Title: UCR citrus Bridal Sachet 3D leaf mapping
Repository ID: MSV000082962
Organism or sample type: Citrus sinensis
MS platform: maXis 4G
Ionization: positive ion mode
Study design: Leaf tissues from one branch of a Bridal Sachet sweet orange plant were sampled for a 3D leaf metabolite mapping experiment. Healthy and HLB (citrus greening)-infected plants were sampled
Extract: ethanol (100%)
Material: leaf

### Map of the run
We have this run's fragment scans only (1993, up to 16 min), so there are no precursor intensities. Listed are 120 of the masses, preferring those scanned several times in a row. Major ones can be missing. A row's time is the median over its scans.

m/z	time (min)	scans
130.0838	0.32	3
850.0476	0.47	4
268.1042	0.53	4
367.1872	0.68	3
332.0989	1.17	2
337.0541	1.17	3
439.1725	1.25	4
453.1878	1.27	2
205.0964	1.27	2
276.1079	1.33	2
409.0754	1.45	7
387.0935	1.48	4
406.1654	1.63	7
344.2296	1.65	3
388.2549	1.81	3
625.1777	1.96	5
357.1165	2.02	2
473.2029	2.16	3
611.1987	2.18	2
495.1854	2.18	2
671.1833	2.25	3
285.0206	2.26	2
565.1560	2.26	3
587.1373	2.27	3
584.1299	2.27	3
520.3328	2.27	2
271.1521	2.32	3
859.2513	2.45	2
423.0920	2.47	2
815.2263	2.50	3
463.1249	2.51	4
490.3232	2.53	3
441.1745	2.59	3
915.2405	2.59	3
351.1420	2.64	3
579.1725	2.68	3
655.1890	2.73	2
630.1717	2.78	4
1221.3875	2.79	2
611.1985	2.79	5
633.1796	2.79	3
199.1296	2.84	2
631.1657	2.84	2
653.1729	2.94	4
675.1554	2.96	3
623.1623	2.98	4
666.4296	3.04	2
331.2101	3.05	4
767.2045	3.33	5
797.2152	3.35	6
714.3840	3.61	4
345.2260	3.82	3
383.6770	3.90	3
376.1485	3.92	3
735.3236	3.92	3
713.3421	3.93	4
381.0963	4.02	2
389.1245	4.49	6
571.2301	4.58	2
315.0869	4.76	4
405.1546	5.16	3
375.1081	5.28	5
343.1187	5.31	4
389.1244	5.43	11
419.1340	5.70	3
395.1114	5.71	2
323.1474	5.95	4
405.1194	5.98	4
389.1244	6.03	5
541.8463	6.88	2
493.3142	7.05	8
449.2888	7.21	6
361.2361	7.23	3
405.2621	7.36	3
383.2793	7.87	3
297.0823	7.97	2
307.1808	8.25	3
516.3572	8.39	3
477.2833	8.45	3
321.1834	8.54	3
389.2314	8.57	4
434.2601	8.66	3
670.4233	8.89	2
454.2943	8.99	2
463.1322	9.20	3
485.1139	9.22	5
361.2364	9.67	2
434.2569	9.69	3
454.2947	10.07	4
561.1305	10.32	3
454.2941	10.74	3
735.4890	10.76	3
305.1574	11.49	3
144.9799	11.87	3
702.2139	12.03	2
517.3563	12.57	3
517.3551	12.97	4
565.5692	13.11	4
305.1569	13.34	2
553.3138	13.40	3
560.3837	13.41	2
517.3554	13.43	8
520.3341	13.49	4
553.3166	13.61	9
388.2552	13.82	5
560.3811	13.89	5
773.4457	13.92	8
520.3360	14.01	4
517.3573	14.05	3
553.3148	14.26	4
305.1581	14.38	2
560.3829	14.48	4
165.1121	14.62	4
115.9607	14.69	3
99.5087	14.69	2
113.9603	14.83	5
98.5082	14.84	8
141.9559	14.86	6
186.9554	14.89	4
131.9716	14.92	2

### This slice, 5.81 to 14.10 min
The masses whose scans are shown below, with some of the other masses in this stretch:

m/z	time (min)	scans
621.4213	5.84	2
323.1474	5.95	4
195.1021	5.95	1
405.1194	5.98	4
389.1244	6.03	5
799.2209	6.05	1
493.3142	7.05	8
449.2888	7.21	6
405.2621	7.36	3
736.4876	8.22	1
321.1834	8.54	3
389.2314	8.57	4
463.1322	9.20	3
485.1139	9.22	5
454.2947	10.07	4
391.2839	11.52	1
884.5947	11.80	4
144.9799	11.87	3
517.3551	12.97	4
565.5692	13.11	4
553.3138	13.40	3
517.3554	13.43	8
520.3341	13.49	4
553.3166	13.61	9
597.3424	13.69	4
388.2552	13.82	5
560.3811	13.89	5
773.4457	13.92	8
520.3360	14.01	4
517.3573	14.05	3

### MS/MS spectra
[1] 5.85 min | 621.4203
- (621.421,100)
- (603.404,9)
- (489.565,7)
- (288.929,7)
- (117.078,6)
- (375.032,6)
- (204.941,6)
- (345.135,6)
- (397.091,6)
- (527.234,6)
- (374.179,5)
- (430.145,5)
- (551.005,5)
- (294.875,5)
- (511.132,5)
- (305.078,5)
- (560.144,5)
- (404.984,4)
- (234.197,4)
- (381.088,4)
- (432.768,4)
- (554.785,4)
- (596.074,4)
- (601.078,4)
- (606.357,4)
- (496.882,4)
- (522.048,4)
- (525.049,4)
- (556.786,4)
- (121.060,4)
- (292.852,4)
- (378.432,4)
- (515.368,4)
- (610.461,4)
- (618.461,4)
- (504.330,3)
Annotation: Best ion formula, uncertain: C30H62NaO11+. This ion alone may not settle the call.

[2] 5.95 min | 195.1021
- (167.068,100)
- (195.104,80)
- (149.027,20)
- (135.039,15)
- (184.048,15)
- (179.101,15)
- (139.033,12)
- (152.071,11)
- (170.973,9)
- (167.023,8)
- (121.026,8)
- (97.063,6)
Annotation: Formula candidates: C11H15O3+ 0.18. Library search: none.

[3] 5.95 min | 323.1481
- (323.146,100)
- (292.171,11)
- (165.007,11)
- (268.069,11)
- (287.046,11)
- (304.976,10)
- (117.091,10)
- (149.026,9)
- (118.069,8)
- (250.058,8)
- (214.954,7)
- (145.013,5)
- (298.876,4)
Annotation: The ion is C15H24NaO6+. This ion alone may not settle the call.

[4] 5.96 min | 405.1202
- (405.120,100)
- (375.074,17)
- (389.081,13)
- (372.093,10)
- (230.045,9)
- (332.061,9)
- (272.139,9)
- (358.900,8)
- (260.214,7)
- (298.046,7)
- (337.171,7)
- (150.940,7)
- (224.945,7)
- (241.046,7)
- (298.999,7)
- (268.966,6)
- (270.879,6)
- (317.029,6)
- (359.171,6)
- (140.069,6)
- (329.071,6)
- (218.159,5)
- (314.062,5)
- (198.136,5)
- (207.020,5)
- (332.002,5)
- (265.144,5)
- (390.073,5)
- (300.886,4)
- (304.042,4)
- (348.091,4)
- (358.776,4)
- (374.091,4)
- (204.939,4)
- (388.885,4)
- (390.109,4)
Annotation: The ion is C20H21O9+. This scan alone may not settle the call.

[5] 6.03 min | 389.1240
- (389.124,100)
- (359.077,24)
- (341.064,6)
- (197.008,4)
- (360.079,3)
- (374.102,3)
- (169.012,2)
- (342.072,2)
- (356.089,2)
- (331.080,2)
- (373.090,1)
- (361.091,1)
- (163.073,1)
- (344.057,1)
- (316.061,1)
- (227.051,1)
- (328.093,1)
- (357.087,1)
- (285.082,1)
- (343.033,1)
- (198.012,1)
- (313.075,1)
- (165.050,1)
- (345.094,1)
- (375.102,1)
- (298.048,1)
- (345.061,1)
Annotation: Putatively 5-Demethylnobiletin (C20H20O8, [M+H]+): COc1ccc(-c2cc(=O)c3c(O)c(OC)c(OC)c(OC)c3o2)cc1OC. (Flavonoids).
Fragment ions: 169.012 = C7H5O5+; 197.008 = C8H5O6+ (C12H16O2 lost); 331.080 = C17H15O7+ (C3H6O lost); 341.064 = C18H13O7+; 345.094 = C18H17O7+ (C2H4O lost); 359.077 = C18H15O8+ (C2H6 lost); 373.090 = C19H17O8+ (CH4 lost); 389.124 = C20H21O8+ (precursor)

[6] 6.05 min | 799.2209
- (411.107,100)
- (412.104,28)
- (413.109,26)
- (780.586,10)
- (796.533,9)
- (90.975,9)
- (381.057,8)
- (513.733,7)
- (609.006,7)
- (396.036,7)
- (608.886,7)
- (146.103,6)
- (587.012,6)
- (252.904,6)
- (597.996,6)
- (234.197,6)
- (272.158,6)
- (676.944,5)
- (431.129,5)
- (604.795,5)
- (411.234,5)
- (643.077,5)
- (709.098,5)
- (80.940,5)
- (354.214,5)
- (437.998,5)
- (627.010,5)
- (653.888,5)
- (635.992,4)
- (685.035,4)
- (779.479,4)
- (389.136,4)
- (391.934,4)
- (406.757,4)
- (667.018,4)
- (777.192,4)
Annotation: Elutes with scan 5, and together they fit one molecule, C20H20O8, as [M+H]+ there and [2M+Na]+ here. So this ion is probably C40H40NaO16+.

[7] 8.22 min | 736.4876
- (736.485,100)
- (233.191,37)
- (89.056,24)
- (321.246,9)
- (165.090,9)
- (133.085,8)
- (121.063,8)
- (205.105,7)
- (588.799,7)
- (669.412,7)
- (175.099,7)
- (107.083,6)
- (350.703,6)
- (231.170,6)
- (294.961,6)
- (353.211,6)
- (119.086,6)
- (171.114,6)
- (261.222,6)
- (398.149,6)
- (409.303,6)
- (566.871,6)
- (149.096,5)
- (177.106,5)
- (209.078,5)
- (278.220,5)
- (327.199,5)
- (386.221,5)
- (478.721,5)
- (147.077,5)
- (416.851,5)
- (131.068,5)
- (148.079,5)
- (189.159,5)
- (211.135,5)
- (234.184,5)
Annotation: Small ions: 119.086 C9H11+. No formula scored well. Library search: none.

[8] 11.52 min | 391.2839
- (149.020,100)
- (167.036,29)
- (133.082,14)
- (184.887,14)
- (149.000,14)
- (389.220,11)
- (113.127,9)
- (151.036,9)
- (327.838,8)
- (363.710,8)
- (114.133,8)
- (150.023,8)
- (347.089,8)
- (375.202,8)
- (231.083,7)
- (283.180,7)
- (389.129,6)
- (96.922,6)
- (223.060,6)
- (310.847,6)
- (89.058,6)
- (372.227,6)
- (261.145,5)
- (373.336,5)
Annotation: Likely formula C24H38O4 ([M+H]+, ion C24H39O4+). Much of the strong signal is not assigned to this ion.

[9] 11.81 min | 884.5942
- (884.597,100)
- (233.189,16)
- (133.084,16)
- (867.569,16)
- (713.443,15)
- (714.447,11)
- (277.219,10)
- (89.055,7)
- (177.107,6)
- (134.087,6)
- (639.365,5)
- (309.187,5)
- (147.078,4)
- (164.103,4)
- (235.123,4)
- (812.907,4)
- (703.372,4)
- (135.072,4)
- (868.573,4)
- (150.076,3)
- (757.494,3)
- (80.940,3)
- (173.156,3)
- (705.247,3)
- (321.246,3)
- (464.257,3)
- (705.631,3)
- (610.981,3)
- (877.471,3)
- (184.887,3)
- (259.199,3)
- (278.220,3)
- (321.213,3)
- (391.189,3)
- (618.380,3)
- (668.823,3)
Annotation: Precursor loses NH3 to 867.569. No formula scored well. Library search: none.

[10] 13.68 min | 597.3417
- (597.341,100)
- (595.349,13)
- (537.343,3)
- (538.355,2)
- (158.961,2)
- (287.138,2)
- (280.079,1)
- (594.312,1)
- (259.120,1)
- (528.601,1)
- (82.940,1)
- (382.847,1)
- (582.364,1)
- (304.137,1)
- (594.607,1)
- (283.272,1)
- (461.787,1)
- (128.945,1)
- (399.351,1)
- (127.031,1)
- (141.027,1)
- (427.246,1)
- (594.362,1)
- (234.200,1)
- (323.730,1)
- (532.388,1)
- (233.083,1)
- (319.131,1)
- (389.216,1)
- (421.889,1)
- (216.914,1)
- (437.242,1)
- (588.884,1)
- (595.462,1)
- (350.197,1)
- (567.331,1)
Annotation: The ion is C30H54KO9+. This ion alone may not settle the call.

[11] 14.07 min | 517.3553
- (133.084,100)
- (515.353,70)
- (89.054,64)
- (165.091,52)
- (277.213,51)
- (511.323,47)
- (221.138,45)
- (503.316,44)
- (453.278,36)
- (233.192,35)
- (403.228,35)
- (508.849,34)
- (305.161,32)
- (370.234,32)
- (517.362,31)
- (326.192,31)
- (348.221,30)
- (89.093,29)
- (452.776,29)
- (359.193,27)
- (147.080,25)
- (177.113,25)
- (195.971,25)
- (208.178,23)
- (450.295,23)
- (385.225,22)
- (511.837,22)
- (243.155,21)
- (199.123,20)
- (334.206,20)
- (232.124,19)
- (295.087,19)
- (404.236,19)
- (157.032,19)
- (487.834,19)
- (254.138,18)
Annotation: Best ion formula, uncertain: C28H51O8+. The selected precursor is its M+2 isotope peak.

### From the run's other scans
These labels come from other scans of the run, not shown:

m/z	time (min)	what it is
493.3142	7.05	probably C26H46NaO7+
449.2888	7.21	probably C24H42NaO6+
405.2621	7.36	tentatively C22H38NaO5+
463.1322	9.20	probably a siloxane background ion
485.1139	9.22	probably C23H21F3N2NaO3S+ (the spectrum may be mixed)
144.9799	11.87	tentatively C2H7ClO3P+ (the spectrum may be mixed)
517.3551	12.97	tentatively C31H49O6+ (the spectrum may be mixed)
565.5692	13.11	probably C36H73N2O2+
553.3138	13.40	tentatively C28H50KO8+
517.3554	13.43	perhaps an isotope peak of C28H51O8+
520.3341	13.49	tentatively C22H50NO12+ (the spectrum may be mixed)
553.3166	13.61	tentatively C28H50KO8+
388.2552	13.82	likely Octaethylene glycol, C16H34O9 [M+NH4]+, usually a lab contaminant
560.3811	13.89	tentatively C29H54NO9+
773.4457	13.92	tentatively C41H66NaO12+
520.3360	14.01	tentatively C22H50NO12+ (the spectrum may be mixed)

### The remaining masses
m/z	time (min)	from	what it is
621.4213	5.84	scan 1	tentatively C30H62NaO11+
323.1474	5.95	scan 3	probably C15H24NaO6+
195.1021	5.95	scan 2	unknown
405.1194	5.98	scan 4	probably C20H21O9+
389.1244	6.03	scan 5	putatively 5-Demethylnobiletin, C20H20O8 [M+H]+
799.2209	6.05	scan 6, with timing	probably [2M+Na]+ of the molecule that gives 389.1244 (putatively 5-Demethylnobiletin)
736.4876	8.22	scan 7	unknown
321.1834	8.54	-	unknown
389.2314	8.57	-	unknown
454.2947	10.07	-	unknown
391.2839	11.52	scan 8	probably C24H38O4 [M+H]+ (the spectrum may be mixed)
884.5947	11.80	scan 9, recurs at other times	unknown (perhaps background, or a peak's tail)
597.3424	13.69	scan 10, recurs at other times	probably C30H54KO9+ (perhaps background, or a peak's tail)
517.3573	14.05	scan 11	perhaps an isotope peak of C28H51O8+

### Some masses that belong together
- At 6.03 min, 2 masses probably come from one molecule, putatively 5-Demethylnobiletin (C20H20O8): 389.1244 [M+H]+ and 799.2209 [2M+Na]+.